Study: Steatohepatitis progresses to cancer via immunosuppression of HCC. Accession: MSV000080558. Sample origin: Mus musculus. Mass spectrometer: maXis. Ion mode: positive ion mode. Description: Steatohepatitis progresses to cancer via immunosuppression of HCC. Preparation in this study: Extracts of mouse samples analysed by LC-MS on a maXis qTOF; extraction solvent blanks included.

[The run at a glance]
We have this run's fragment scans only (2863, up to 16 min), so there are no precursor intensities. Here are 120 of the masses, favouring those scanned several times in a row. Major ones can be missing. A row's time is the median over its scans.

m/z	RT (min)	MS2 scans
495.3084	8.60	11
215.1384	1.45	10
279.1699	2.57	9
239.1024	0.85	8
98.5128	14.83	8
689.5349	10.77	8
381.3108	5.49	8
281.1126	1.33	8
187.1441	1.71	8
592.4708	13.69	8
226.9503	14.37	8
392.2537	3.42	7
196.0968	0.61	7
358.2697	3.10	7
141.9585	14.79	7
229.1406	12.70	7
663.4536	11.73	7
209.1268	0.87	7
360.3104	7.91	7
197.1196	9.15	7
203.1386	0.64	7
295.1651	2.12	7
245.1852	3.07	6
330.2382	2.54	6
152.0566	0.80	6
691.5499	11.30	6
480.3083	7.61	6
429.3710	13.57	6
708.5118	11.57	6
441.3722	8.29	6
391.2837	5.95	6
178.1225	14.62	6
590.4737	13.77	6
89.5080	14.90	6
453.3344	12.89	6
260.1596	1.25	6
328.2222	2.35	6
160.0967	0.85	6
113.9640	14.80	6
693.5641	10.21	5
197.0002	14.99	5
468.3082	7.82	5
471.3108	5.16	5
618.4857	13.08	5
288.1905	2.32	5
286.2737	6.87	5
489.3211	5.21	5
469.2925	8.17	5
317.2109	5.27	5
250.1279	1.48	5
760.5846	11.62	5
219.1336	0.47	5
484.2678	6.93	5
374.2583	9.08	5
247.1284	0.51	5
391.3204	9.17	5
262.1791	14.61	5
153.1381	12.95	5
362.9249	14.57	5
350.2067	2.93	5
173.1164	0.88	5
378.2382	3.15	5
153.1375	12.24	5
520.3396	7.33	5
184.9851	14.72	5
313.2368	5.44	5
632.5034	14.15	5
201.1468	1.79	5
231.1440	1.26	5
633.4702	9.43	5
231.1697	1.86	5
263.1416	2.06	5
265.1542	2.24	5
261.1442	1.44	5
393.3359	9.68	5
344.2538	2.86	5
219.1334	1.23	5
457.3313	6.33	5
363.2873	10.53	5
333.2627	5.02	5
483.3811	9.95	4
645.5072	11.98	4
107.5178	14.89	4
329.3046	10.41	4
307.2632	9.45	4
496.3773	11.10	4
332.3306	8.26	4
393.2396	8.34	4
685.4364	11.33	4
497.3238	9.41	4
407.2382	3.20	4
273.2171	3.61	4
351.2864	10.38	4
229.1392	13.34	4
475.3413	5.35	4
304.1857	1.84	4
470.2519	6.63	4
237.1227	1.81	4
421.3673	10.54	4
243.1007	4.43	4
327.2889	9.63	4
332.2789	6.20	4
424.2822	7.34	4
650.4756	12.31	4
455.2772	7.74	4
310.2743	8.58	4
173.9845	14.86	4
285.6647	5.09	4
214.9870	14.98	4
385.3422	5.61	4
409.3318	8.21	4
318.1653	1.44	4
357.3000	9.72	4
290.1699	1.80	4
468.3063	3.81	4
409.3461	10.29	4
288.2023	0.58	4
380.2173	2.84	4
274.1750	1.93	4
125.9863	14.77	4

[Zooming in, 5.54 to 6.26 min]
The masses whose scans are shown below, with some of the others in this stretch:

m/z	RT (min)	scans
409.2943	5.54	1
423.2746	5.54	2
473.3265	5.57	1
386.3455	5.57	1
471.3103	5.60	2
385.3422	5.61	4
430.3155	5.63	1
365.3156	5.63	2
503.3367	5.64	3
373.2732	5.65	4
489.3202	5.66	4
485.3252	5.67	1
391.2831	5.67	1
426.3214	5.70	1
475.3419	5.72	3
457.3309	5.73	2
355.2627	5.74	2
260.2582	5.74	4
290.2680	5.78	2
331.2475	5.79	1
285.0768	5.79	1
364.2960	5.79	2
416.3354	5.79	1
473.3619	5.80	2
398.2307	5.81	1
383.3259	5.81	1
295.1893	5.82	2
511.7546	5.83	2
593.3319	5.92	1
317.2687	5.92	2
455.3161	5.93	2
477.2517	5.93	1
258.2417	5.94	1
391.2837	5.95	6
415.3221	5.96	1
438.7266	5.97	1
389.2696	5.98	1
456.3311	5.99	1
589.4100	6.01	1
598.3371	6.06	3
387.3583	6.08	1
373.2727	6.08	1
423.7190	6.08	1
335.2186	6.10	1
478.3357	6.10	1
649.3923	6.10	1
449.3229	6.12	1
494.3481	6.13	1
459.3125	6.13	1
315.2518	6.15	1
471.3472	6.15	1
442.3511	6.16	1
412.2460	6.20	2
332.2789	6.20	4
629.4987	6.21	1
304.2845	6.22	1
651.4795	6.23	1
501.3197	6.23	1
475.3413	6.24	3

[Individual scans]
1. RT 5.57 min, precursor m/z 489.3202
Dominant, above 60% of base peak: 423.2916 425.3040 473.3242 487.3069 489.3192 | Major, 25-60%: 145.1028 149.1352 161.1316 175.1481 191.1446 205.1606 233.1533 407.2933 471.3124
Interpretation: Best ion formula, uncertain: C29H45O6+.

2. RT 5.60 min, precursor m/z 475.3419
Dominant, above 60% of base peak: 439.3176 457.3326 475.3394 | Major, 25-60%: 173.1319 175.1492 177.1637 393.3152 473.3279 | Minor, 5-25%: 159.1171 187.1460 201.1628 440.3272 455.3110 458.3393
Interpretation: Likely formula C29H46O5 ([M+H]+, ion C29H47O5+).
Annotated peaks:
159.1171 C12H15+
173.1319 C13H17+
177.1637 C13H21+
201.1628 C15H21+
393.3152 C28H41O+
440.3272 C29H44O3+•
457.3326 C29H45O4+
458.3393 C29H46O4+•
475.3394 precursor

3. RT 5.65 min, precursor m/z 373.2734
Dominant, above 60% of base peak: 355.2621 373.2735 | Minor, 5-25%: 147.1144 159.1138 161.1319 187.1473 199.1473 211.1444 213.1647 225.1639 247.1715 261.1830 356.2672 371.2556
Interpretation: The ion is C24H37O3+.

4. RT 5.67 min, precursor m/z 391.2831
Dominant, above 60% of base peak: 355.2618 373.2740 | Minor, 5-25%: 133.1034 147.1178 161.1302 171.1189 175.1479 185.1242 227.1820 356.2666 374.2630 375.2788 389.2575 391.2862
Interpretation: The ion is C24H39O4+.
Annotated peaks:
175.1479 C13H19+
355.2618 C24H35O2+
373.2740 C24H37O3+
391.2862 precursor

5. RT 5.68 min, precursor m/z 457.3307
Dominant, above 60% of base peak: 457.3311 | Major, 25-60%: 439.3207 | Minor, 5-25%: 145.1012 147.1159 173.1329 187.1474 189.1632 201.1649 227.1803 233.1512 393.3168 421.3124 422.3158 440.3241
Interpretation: Comes out with scan 2, and together they fit one molecule, C29H46O5, as [M+H]+ there and [M+H-H2O]+ here. The ion is then C29H45O4+.
Annotated peaks:
145.1012 C11H13+
147.1159 C11H15+
173.1329 C13H17+
187.1474 C14H19+
189.1632 C14H21+
422.3158 C29H42O2+•
439.3207 C29H43O3+
457.3311 precursor

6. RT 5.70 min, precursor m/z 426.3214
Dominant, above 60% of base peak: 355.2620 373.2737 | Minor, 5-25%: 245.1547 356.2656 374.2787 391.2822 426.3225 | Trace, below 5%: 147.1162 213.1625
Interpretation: Level 2: cholic acid | C24H40O5 | [M+NH4]+ | CC(CCC(=O)O)C1CCC2C3C(O)CC4CC(O)CCC4(C)C3CC(O)C12C. (Lipids and lipid-like molecules / Steroids and steroid derivatives).
Annotated peaks:
147.1162 C11H15+
213.1625 C16H21+
355.2620 C24H35O2+
373.2737 C24H37O3+
391.2822 C24H39O4+
426.3225 precursor

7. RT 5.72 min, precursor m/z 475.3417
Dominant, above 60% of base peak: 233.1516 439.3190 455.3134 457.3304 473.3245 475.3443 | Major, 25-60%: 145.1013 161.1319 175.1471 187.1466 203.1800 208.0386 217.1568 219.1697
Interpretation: Precursor loses H2O to 457.3304, 2 H2O to 439.3190. By mass alone: 161.1319 C12H17+, 145.1013 C11H13+. Formula: undetermined. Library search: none. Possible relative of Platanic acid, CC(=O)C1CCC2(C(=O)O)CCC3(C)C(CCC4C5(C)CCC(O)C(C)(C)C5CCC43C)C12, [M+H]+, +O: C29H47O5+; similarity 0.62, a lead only.

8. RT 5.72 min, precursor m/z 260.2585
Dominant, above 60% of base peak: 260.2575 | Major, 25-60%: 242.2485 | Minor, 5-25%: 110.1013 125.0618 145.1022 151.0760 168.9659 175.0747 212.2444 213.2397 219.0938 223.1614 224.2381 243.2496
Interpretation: Best ion formula, uncertain: C15H34NO2+.

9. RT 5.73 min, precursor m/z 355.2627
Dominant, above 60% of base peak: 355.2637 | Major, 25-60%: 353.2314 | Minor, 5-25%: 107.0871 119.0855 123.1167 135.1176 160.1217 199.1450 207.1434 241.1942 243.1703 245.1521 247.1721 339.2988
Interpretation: The ion is C24H35O2+. A better scan would help confirm this.

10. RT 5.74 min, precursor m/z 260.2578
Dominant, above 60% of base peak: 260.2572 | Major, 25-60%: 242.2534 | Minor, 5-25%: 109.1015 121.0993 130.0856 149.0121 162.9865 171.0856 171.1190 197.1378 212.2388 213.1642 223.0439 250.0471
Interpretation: Best ion formula, uncertain: C15H34NO2+. A better scan would help confirm this.

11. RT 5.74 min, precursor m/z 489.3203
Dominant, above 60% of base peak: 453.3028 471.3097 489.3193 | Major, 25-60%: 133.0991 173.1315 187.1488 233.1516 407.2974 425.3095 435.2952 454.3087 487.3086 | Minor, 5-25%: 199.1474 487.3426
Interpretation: Best ion formula, uncertain: C29H45O6+.

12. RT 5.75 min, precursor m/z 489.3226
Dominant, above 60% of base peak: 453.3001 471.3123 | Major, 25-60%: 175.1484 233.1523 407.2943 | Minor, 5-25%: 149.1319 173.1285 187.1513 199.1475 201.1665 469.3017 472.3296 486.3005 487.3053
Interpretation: Best ion formula, uncertain: C29H45O6+. A better scan would help confirm this.

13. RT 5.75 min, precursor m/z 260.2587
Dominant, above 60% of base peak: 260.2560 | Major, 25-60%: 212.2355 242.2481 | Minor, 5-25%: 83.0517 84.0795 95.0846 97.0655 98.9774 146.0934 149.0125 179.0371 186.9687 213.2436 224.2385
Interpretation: Precursor loses H2O to 242.2481, 2 H2O to 224.2385. Formula: undetermined. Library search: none.

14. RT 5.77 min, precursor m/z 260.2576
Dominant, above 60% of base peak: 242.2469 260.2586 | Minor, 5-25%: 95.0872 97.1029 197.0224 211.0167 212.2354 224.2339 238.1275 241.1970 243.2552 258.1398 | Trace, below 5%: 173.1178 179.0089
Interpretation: The ion is C15H34NO2+.
Annotated peaks:
242.2469 C15H32NO+
260.2586 precursor

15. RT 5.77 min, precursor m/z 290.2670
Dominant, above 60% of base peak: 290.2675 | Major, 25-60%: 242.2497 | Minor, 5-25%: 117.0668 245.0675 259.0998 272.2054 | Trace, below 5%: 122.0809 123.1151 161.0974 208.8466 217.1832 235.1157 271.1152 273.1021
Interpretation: Best ion formula, uncertain: C16H36NO3+. A better scan would help confirm this.

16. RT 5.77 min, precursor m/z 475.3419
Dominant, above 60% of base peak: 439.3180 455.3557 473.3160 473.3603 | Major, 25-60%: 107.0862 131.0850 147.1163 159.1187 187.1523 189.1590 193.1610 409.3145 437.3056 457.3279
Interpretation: Best ion formula, uncertain: C29H47O5+. Some main peaks are unassigned, so the spectrum may be mixed.

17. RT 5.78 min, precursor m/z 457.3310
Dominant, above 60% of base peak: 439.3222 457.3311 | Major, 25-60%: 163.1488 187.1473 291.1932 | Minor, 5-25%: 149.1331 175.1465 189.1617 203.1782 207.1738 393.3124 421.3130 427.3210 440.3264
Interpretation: Elutes with scan 2, and the two masses fit one molecule, C29H46O5, as [M+H]+ there and [M+H-H2O]+ here. That would make the ion C29H45O4+.

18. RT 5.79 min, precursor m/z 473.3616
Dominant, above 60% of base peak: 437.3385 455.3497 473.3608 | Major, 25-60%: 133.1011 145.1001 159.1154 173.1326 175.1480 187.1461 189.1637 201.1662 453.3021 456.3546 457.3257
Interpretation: The ion is C30H49O4+.
Candidates for C30H48O4 [M+H]+, with the chance of each:
Echinocystic acid, CC1(C)CCC2(C(=O)O)C(O)CC3(C)C(=CCC4C5(C)CCC(O)C(C)(C)C5CCC43C)C2C1 0.10
Triptotriterpenic acid A, CC1(C(=O)O)CC(O)C2(C)CCC3(C)C(=CCC4C5(C)CCC(O)C(C)(C)C5CCC43C)C2C1 0.09
none of these 0.81
Annotated peaks:
133.1011 C10H13+
145.1001 C11H13+
173.1326 C13H17+
175.1480 C13H19+
189.1637 C14H21+
437.3385 C30H45O2+
455.3497 C30H47O3+
473.3608 precursor

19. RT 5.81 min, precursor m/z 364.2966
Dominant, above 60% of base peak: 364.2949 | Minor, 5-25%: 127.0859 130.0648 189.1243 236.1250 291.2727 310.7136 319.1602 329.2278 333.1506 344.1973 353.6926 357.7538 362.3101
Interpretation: Best ion formula, uncertain: C21H38N3O2+. A better scan would help confirm this.

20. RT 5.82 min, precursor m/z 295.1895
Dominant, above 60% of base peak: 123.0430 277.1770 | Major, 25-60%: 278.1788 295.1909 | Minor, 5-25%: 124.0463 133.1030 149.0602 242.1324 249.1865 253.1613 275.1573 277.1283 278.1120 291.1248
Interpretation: Best ion formula, uncertain: C17H27O4+.

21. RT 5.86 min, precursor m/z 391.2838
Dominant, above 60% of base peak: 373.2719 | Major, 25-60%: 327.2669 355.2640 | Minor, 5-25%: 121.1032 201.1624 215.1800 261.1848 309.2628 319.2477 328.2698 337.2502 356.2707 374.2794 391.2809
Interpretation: The ion is C24H39O4+. Class: Steroids and steroid derivatives.
Annotated peaks:
201.1624 C15H21+
215.1800 C16H23+
261.1848 C17H25O2+
327.2669 C23H35O+
355.2640 C24H35O2+
373.2719 C24H37O3+
374.2794 C24H38O3+•
391.2809 precursor

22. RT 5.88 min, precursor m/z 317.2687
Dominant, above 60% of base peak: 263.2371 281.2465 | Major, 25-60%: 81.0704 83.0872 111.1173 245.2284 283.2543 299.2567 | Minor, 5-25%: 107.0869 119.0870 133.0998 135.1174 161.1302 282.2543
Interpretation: Likely formula C18H36O4 ([M+H]+, ion C18H37O4+).

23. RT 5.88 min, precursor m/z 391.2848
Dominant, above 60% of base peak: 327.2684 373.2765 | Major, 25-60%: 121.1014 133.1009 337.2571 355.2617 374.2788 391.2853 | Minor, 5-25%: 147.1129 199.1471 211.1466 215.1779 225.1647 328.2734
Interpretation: The ion is C24H39O4+. A better scan would help confirm this.

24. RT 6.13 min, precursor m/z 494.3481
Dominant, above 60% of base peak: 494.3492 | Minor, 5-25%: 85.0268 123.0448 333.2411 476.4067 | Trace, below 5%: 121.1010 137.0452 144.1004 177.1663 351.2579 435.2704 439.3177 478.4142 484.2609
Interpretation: [M+H]+ of CAR 21:4;O2, C28H47NO6 (rule-based lipid annotation).
Annotated peaks:
121.1010 C9H13+
333.2411 C21H33O3+
494.3492 precursor

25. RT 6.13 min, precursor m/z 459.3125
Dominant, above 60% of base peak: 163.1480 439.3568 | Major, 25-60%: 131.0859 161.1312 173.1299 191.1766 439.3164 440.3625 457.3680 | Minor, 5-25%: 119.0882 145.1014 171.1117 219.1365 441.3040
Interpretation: By mass alone: 163.1480 C12H19+, 145.1014 C11H13+, 131.0859 C10H11+. Formula: undetermined. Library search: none.

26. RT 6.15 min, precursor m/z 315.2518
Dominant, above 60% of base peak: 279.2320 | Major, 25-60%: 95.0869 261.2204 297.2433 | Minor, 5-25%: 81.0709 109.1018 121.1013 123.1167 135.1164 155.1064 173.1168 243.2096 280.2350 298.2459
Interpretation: The ion is C18H35O4+.
Annotated peaks:
109.1018 C8H13+
121.1013 C9H13+
123.1167 C9H15+
135.1164 C10H15+
155.1064 C9H15O2+
173.1168 C9H17O3+
243.2096 C18H27+
261.2204 C18H29O+
279.2320 C18H31O2+
297.2433 C18H33O3+

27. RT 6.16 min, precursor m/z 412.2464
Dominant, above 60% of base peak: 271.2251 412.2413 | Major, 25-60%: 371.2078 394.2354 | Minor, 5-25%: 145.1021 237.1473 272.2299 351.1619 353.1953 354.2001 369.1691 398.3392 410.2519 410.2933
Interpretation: lysophosphatidylethanolamine; LPE 13:0; C18H38NO7P; [M+H]+.
Annotated peaks:
271.2251 C16H31O3+
394.2354 C18H37NO6P+
412.2413 precursor

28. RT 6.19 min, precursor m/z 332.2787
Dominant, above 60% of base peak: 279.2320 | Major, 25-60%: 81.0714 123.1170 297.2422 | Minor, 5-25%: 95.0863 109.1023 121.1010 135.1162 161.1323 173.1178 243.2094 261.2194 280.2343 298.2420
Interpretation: Likely formula C18H34O4 ([M+NH4]+, ion C18H38NO4+).
Annotated peaks:
95.0863 C7H11+
121.1010 C9H13+
123.1170 C9H15+
135.1162 C10H15+
161.1323 C12H17+
173.1178 C9H17O3+
243.2094 C18H27+
279.2320 C18H31O2+
297.2422 C18H33O3+

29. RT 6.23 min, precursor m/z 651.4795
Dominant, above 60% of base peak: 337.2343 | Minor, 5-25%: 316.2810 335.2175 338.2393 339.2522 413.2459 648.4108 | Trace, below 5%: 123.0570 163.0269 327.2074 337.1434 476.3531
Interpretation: Appears at about the same time as scan 28, and together they fit one molecule, C18H34O4, as [M+NH4]+ there and [2M+Na]+ here. That would make the ion C36H68NaO8+.
Annotated peaks:
335.2175 C18H32NaO4+
337.2343 C18H34NaO4+
339.2522 C20H35O4+

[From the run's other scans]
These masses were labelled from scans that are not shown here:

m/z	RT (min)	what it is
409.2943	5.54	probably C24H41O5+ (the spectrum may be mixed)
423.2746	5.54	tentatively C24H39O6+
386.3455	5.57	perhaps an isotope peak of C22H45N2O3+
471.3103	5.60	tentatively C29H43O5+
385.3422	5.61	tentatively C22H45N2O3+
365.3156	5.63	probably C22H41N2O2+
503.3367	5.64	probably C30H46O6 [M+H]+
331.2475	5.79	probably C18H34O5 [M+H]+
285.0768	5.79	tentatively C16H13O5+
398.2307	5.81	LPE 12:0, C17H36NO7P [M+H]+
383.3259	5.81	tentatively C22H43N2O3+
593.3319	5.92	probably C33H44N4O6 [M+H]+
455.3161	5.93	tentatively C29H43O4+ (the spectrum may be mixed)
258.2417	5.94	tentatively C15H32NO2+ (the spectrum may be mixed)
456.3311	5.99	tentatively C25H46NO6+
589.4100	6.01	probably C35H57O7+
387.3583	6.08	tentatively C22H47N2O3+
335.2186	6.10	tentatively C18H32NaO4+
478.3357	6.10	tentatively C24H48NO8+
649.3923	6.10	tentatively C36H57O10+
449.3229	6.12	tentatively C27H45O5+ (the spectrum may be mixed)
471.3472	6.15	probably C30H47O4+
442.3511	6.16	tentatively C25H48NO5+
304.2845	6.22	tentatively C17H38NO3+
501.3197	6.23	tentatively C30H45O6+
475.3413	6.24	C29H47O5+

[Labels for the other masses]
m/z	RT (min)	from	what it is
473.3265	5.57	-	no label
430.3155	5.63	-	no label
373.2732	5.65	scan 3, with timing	probably [M+H-2H2O]+ of the molecule that gives 426.3214 (putatively cholic acid)
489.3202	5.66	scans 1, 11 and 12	tentatively C29H45O6+
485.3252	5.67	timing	probably [M+H-H2O]+ of the molecule that gives 503.3367 (C30H46O6)
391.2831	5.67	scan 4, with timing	probably [M+H-H2O]+ of the molecule that gives 426.3214 (putatively cholic acid)
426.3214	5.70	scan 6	putatively cholic acid, C24H40O5 [M+NH4]+
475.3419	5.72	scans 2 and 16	probably C29H46O5 [M+H]+
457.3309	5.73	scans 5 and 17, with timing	probably [M+H-H2O]+ of the molecule that gives 475.3419 (C29H46O5)
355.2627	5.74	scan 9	probably C24H35O2+
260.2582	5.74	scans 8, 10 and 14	tentatively C15H34NO2+
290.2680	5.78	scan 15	tentatively C16H36NO3+
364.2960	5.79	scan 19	tentatively C21H38N3O2+
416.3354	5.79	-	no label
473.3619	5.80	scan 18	C30H49O4+
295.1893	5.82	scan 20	tentatively C17H27O4+
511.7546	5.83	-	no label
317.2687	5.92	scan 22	probably C18H36O4 [M+H]+
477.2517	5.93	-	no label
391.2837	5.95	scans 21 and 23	C24H39O4+
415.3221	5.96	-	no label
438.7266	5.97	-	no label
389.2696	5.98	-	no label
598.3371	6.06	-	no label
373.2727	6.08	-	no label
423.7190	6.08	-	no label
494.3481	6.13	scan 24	CAR 21:4;O2, C28H47NO6 [M+H]+
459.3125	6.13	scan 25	no label
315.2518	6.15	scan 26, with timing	probably [M+H]+ of the molecule that gives 332.2789 (C18H34O4)
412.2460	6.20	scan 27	LPE 13:0, C18H38NO7P [M+H]+
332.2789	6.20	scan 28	probably C18H34O4 [M+NH4]+
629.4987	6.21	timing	probably [2M+H]+ of the molecule that gives 332.2789 (C18H34O4)
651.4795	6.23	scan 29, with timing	probably [2M+Na]+ of the molecule that gives 332.2789 (C18H34O4)

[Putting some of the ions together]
- At 5.64 min, 2 masses probably come from one molecule, C30H46O6: 503.3367 [M+H]+ and 485.3252 [M+H-H2O]+.
- At 5.70 min, 3 masses probably come from one molecule, putatively cholic acid (C24H40O5): 426.3214 [M+NH4]+, 391.2831 [M+H-H2O]+ and 373.2732 [M+H-2H2O]+.
- At 5.72 min, 2 masses probably come from one molecule, C29H46O5: 475.3419 [M+H]+ and 457.3309 [M+H-H2O]+.
- At 6.20 min, 4 masses probably come from one molecule, C18H34O4: 332.2789 [M+NH4]+, 315.2518 [M+H]+, 629.4987 [2M+H]+ and 651.4795 [2M+Na]+.